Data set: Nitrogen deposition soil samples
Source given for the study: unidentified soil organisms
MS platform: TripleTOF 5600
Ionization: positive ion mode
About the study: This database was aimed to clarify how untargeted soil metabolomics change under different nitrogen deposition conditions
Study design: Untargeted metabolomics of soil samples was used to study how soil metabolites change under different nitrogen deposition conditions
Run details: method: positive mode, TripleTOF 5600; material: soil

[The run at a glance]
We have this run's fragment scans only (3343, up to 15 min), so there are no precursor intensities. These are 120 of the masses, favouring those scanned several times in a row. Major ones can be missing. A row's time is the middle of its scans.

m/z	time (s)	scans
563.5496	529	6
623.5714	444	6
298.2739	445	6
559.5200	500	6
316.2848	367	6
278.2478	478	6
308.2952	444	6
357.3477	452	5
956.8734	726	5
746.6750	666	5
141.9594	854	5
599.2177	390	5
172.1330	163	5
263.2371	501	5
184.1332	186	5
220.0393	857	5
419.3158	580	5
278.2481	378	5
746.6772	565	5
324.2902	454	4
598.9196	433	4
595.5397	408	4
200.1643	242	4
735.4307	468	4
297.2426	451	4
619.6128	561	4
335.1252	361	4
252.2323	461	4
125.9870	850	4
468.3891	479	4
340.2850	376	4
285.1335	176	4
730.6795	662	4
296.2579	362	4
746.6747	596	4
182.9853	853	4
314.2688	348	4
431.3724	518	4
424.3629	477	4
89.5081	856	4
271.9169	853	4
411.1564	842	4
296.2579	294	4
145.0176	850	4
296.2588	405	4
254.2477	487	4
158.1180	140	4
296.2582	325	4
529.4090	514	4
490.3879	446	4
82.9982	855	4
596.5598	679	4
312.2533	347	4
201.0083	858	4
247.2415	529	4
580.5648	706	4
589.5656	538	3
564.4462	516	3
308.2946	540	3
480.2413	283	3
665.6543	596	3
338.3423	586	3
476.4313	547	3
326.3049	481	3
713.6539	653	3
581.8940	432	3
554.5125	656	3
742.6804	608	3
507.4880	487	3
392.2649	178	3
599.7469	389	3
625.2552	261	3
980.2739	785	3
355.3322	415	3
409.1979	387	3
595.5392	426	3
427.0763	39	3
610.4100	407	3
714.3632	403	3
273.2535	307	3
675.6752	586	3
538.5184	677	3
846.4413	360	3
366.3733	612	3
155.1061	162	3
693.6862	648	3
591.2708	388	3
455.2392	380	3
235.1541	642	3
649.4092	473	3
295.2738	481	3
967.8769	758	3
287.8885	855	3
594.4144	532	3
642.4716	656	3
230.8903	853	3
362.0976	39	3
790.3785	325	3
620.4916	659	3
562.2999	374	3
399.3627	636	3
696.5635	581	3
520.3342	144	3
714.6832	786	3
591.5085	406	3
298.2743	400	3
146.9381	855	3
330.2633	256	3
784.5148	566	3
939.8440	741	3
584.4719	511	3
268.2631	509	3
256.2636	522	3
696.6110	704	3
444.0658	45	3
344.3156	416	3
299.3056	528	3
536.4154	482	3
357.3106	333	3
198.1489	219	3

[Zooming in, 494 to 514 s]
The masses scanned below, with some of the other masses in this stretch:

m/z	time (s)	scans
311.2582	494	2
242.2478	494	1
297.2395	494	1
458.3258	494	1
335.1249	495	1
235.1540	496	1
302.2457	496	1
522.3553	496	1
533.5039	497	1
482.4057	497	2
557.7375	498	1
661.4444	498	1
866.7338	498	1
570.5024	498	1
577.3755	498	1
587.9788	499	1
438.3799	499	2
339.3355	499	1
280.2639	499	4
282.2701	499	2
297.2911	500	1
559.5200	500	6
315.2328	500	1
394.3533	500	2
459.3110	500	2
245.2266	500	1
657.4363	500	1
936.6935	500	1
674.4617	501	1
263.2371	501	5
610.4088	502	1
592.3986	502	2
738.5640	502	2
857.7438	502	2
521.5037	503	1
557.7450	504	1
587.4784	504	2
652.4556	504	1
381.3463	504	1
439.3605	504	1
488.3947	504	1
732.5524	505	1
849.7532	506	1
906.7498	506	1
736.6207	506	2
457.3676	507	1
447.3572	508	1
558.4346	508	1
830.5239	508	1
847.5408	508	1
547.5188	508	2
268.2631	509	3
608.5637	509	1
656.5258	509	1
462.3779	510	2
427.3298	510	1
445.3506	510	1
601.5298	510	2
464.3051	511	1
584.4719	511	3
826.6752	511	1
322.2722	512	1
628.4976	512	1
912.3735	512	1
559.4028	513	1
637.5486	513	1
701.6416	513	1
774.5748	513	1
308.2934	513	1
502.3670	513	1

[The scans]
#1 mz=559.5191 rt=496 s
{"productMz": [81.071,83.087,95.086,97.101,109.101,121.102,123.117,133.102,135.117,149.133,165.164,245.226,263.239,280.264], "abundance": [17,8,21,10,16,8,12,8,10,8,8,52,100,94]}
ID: Ion formula C36H67N2O2+; adduct and structure open. (p = 0.97).
Peak formulas, by exact mass: m/z 81.071 C6H9+ | m/z 95.086 C7H11+ | m/z 97.101 C7H13+ | m/z 109.101 C8H13+ | m/z 121.102 C9H13+ | m/z 123.117 C9H15+ | m/z 133.102 C10H13+ | m/z 135.117 C10H15+ | m/z 149.133 C11H17+ | m/z 165.164 C12H21+ | m/z 245.226 C18H29+ | m/z 263.239 C18H31O+ | m/z 280.264 C18H34NO+

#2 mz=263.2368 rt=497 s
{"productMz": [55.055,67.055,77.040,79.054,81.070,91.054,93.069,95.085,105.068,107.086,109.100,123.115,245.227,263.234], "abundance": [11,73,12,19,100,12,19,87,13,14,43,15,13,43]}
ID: Ion formula C18H31O+; adduct and structure open. (p = 1.00). Likely class: Fatty Acyls.
Peak formulas, by exact mass: m/z 55.055 C4H7+ | m/z 67.055 C5H7+ | m/z 79.054 C6H7+ | m/z 81.070 C6H9+ | m/z 91.054 C7H7+ | m/z 93.069 C7H9+ | m/z 95.085 C7H11+ | m/z 107.086 C8H11+ | m/z 109.100 C8H13+ | m/z 245.227 C18H29+ loss of H2O

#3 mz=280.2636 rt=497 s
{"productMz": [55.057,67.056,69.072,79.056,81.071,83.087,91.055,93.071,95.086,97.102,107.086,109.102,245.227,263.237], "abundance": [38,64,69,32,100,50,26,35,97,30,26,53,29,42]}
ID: Ion formula C18H34NO+; adduct and structure open. (p = 1.00). Likely class: Fatty Acyls.
Peak formulas, by exact mass: m/z 83.087 C6H11+ | m/z 91.055 C7H7+ | m/z 93.071 C7H9+ | m/z 95.086 C7H11+ | m/z 97.102 C7H13+ | m/z 107.086 C8H11+ | m/z 109.102 C8H13+ | m/z 245.227 C18H29+ loss of H2O + NH3 | m/z 263.237 C18H31O+ loss of NH3

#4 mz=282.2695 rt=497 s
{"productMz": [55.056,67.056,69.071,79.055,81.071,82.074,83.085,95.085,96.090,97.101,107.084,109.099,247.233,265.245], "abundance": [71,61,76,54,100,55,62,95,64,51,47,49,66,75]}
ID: Tentative composition C18H34NO+. The selected precursor is its M+2 isotope peak.

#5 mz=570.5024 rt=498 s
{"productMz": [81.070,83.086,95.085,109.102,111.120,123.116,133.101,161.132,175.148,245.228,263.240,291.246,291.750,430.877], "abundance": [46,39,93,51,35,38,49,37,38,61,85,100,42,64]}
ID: Fragments with one fitting formula: 161.132 C12H17+, 133.101 C10H13+, 109.102 C8H13+, 95.085 C7H11+, 83.086 C6H11+, 81.070 C6H9+. No confident formula. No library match.

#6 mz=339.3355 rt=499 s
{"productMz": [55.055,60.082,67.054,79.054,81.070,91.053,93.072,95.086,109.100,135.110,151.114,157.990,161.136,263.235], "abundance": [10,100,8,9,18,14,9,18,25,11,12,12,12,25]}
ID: Tentative composition C21H43N2O+. This scan alone may not settle the call. Some main peaks are unassigned, so the spectrum may be mixed.

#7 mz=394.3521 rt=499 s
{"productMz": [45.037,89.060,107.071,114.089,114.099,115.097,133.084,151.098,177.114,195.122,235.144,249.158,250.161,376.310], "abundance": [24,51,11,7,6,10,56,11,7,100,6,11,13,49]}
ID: Ion formula C21H48NO5+; adduct and structure open. This scan alone may not settle the call.

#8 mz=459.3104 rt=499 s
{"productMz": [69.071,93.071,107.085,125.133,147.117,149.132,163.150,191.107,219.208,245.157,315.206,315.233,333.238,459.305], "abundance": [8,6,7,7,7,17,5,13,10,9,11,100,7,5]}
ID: [M+H]+ of C28H42O5; a weak lead is Chaxine B, CC(C)C(C)C=CC(C)C1CCC2C(=CC(=O)OC3(C)CCC(O)CC3=O)C(=O)CCC21C or something close to it. (p = 0.50). Likely class: Prenol lipids.
Possible structures for C28H42O5 [M+H]+ (probability): Chaxine B, CC(C)C(C)C=CC(C)C1CCC2C(=CC(=O)OC3(C)CCC(O)CC3=O)C(=O)CCC21C: 0.41 | CC(C)C(C)C=CC(C)C1CCC2C(=CC(=O)OC3CCC(C)(O)C(=O)C3)C(=O)CCC21C: 0.16 | not listed: 0.43
Peak formulas, by exact mass: m/z 69.071 C5H9+ | m/z 93.071 C7H9+ | m/z 107.085 C8H11+ | m/z 125.133 C9H17+ | m/z 147.117 C11H15+ | m/z 149.132 C11H17+ | m/z 191.107 C12H15O2+ | m/z 315.233 C21H31O2+

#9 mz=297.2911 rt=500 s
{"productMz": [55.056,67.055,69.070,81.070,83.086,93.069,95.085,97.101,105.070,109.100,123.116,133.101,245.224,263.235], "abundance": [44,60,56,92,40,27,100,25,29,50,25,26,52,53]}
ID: Tentative composition C18H37N2O+. (p = 0.86).
Peak formulas, by exact mass: m/z 67.055 C5H7+ | m/z 69.070 C5H9+ | m/z 81.070 C6H9+ | m/z 83.086 C6H11+ | m/z 93.069 C7H9+ | m/z 95.085 C7H11+ | m/z 97.101 C7H13+ | m/z 105.070 C8H9+ | m/z 109.100 C8H13+ | m/z 133.101 C10H13+

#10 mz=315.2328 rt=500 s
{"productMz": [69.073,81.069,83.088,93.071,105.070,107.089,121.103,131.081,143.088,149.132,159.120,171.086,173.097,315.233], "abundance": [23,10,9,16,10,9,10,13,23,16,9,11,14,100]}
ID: Tentative composition C21H31O2+.

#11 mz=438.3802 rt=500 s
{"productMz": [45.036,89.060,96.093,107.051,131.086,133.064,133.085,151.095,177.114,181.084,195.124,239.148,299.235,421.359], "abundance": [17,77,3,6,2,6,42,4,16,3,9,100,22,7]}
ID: Likely formula C23H48O6 ([M+NH4]+, ion C23H52NO6+). (p = 0.86). Likely class: Organooxygen compounds.
Possible structures for C23H48O6 [M+NH4]+ (probability): 2-[2-[2-[2-(2-tridecoxyethoxy)ethoxy]ethoxy]ethoxy]ethanol, CCCCCCCCCCCCCOCCOCCOCCOCCOCCO: 0.20 | CCCCCCCCCCCC(C)OCCOCCOCCOCCOCCO (in silico): 0.11 | not listed: 0.69
Peak formulas, by exact mass: m/z 133.064 C9H9O+ | m/z 195.124 C8H19O5+ | m/z 239.148 C10H23O6+

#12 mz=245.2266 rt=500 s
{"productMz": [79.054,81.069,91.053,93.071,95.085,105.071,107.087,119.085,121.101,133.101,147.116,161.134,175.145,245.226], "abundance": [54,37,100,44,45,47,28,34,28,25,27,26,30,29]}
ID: Ion formula C18H29+; adduct and structure open. (p = 1.00).
Peak formulas, by exact mass: m/z 79.054 C6H7+ | m/z 81.069 C6H9+ | m/z 91.053 C7H7+ | m/z 95.085 C7H11+ | m/z 105.071 C8H9+ | m/z 107.087 C8H11+ | m/z 119.085 C9H11+ | m/z 121.101 C9H13+ | m/z 133.101 C10H13+ | m/z 147.116 C11H15+ loss of C7H14 | m/z 245.226 precursor

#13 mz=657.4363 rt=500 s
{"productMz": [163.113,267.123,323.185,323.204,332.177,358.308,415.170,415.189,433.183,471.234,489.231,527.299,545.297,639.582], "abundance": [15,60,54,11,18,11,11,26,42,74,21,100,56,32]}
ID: Tentative composition C39H61O8+. This ion alone may not settle the call.

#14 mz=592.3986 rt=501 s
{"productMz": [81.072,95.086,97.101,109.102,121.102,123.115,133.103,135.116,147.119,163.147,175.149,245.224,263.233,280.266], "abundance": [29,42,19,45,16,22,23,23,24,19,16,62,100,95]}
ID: Fragments with one fitting formula: 121.102 C9H13+, 109.102 C8H13+, 97.101 C7H13+, 95.086 C7H11+. No confident formula. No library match.

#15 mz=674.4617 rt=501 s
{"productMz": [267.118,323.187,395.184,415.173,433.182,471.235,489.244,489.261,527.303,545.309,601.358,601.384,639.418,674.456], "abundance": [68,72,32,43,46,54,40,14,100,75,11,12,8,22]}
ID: Ion formula C39H64NO8+; adduct and structure open. This scan alone may not settle the call.

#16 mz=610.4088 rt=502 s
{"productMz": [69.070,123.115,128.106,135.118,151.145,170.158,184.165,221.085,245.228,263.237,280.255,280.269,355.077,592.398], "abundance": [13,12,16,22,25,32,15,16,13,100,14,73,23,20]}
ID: Precursor loses H2O to 592.398. Fragments with one fitting formula: 69.070 C5H9+. No confident formula. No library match.

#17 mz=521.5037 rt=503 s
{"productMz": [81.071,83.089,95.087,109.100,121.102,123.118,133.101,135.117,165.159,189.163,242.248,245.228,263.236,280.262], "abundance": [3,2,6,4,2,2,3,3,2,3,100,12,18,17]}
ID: Tentative formulas, best first: C33H65N2O2+ 0.68. If C33H65N2O2+: peaks explained: 280.262 C18H34NO+, 263.236 C18H31O+, 245.228 C18H29+, 242.248 C15H32NO+, 95.087 C7H11+. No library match.

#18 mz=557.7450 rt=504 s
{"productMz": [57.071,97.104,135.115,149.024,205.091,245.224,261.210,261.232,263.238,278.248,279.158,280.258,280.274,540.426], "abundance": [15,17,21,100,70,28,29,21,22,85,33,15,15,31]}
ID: No confident formula. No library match.

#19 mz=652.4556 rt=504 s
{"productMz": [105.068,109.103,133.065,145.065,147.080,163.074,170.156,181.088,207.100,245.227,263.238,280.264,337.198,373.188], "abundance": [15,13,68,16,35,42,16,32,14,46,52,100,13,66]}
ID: No confident formula. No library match.

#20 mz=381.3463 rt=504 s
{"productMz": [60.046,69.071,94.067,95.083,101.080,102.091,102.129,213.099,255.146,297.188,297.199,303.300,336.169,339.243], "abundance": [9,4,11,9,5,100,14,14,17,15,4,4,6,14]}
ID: Tentative formulas, best first: C23H45N2O2+ 0.11. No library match.

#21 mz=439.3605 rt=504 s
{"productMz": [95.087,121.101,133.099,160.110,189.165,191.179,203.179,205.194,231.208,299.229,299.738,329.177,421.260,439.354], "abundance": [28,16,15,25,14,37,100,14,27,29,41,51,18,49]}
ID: Ion formula C30H47O2+; adduct and structure open. This scan alone may not settle the call.

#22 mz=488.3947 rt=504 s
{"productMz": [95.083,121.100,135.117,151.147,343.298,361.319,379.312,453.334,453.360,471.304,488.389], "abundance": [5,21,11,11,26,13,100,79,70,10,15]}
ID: Precursor loses H2O + NH3 to 453.360. Fragments with one fitting formula: 135.117 C10H15+. No confident formula. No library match.

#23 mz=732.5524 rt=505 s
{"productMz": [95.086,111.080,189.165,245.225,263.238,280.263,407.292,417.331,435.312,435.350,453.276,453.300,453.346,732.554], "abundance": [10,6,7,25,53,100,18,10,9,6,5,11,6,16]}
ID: Tentative composition C40H79NO8P+. This scan alone may not settle the call. (p = 0.81).
Peak formulas, by exact mass: m/z 95.086 C7H11+ | m/z 111.080 C7H11O+ | m/z 189.165 C14H21+ | m/z 245.225 C18H29+ | m/z 263.238 C18H31O+ | m/z 280.263 C18H34NO+ | m/z 407.292 C21H44O5P+ | m/z 435.350 C27H47O4+ | m/z 453.300 C22H46O7P+ | m/z 732.554 precursor

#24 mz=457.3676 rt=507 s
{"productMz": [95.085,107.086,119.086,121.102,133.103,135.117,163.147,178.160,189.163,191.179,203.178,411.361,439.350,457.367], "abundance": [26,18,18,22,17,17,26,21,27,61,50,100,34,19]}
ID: Likely formula C30H48O3 ([M+H]+, ion C30H49O3+). (p = 0.95). Likely class: Prenol lipids.
Peak formulas, by exact mass: m/z 95.085 C7H11+ | m/z 107.086 C8H11+ | m/z 119.086 C9H11+ | m/z 121.102 C9H13+ | m/z 135.117 C10H15+ | m/z 189.163 C14H21+ | m/z 191.179 C14H23+ | m/z 411.361 C29H47O+ loss of CH2O2 | m/z 457.367 precursor

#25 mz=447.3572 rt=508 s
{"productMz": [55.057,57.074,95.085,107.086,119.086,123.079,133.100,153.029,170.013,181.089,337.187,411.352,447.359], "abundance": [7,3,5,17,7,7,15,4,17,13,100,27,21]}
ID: Fragments with one fitting formula: 119.086 C9H11+, 107.086 C8H11+. No confident formula. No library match.

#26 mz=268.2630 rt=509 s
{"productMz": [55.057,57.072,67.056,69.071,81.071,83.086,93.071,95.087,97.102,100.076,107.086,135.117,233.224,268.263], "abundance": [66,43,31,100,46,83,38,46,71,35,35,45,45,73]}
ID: Ion formula C17H34NO+; adduct and structure open. (p = 1.00). Likely class: Fatty Acyls.
Peak formulas, by exact mass: m/z 81.071 C6H9+ | m/z 83.086 C6H11+ | m/z 93.071 C7H9+ | m/z 95.087 C7H11+ | m/z 97.102 C7H13+ | m/z 100.076 C5H10NO+ | m/z 107.086 C8H11+ | m/z 135.117 C10H15+ | m/z 268.263 precursor

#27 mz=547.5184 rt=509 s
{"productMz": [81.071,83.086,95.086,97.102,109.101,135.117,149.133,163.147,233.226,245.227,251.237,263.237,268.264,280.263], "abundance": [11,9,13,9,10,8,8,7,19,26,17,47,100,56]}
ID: Tentative formulas, best first: C35H67N2O2+ 0.52. If C35H67N2O2+: peaks explained: 280.263 C18H34NO+, 268.264 C17H34NO+, 263.237 C18H31O+, 251.237 C17H31O+, 245.227 C18H29+, 233.226 C17H29+, 149.133 C11H17+, 135.117 C10H15+, 109.101 C8H13+, 97.102 C7H13+, 95.086 C7H11+, 83.086 C6H11+, 81.071 C6H9+. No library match.

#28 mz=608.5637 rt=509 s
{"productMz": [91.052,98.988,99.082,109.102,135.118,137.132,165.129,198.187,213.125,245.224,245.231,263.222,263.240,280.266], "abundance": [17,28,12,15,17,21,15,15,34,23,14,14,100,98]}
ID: Fragments with one fitting formula: 109.102 C8H13+. No confident formula. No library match.

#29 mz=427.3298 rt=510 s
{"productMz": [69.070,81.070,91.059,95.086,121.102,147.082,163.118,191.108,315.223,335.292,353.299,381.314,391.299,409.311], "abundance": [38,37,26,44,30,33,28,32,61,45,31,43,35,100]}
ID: Fragments with one fitting formula: 121.102 C9H13+, 95.086 C7H11+, 81.070 C6H9+, 69.070 C5H9+. No confident formula. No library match.

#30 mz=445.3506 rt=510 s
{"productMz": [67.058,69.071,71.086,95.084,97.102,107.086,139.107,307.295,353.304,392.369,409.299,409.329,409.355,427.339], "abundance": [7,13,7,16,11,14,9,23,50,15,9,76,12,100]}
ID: A weak lead: MG 22:1;O2, C25H48O6, [M+H]+. (p = 0.58).
Peak formulas, by exact mass: m/z 71.086 C5H11+ | m/z 107.086 C8H11+ | m/z 353.304 C22H41O3+ loss of C3H8O3 | m/z 409.329 C25H45O4+ loss of 2 H2O | m/z 427.339 C25H47O5+ loss of H2O

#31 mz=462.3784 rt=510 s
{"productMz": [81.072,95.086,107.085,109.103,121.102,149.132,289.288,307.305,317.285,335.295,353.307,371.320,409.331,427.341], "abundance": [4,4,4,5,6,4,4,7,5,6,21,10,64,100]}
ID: Elutes with scan 30, and the two masses fit one molecule, C25H48O6, as [M+H]+ there and [M+NH4]+ here. Probably MG 22:1;O2, C25H48O6, as [M+NH4]+. (p = 0.74).
Peak formulas, by exact mass: m/z 95.086 C7H11+ | m/z 121.102 C9H13+ | m/z 149.132 C11H17+ | m/z 317.285 C22H37O+ | m/z 335.295 C22H39O2+ | m/z 353.307 C22H41O3+ | m/z 409.331 C25H45O4+ loss of 2 H2O + NH3 | m/z 427.341 C25H47O5+ loss of H2O + NH3

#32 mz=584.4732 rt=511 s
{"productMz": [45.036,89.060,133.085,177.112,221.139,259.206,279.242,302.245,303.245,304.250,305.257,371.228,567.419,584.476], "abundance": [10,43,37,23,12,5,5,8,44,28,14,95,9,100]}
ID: Tentative composition C30H66NO9+. (p = 0.83).
Peak formulas, by exact mass: m/z 89.060 C4H9O2+ | m/z 133.085 C6H13O3+ | m/z 177.112 C8H17O4+ | m/z 221.139 C10H21O5+ | m/z 259.206 C18H27O+ | m/z 304.250 C16H34NO4+ | m/z 371.228 C16H35O9+ | m/z 584.476 precursor

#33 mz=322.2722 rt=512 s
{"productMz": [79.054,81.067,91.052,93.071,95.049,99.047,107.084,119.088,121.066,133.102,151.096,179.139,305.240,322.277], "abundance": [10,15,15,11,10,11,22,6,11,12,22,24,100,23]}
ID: Tentative composition C20H36NO2+. This scan alone may not settle the call. Some main peaks are unassigned, so the spectrum may be mixed.

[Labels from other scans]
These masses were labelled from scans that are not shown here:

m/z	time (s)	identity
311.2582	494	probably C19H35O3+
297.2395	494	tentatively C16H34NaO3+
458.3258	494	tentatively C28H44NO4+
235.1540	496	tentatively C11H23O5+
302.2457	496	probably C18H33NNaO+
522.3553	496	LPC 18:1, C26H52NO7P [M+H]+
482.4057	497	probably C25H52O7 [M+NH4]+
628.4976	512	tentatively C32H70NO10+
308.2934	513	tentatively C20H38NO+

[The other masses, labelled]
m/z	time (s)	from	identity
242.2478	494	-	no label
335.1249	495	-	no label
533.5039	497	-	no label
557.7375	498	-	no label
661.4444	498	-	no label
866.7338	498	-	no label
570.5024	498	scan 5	no label
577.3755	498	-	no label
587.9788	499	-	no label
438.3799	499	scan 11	probably C23H48O6 [M+NH4]+
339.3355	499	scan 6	tentatively C21H43N2O+ (the spectrum may be mixed)
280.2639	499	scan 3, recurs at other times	C18H34NO+ (perhaps background, or a peak's tail)
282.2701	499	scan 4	perhaps an isotope peak of C18H34NO+
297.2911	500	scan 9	tentatively C18H37N2O+
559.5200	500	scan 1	C36H67N2O2+
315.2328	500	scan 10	tentatively C21H31O2+
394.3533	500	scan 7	probably C21H48NO5+
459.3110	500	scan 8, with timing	tentatively Chaxine B or an isomer, C28H42O5 [M+H]+, though it may just be [M+K]+ of the molecule that gives 438.3799 (C23H48O6)
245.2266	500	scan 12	C18H29+
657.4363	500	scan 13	tentatively C39H61O8+
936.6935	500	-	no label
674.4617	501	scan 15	probably C39H64NO8+
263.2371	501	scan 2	C18H31O+
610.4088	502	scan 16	no label
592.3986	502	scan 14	no label
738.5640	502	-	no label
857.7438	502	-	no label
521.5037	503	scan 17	no label
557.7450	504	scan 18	no label
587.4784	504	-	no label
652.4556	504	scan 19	no label
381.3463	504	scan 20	no label
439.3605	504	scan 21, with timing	probably [M+H-H2O]+ of the molecule that gives 457.3676 (C30H48O3)
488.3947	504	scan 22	no label
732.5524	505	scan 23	tentatively C40H79NO8P+
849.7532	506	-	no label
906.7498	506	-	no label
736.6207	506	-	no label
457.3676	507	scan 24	probably C30H48O3 [M+H]+
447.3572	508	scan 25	no label
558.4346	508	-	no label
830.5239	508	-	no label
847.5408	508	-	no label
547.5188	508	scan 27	no label
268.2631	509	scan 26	C17H34NO+
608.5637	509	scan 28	no label
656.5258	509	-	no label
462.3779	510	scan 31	likely MG 22:1;O2, C25H48O6 [M+NH4]+
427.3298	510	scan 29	no label
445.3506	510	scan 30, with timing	probably [M+H]+ of the molecule that gives 462.3779 (likely MG 22:1;O2)
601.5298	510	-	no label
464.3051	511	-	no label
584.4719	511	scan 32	tentatively C30H66NO9+
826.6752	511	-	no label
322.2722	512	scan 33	tentatively C20H36NO2+ (the spectrum may be mixed)
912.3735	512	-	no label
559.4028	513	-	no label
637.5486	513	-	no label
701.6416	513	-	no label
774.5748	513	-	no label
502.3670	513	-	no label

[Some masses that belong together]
- At 507 s, 2 masses probably come from one molecule, C30H48O3: 457.3676 [M+H]+ and 439.3605 [M+H-H2O]+.
- At 510 s, 2 masses probably come from one molecule, likely MG 22:1;O2 (C25H48O6): 462.3779 [M+NH4]+ and 445.3506 [M+H]+.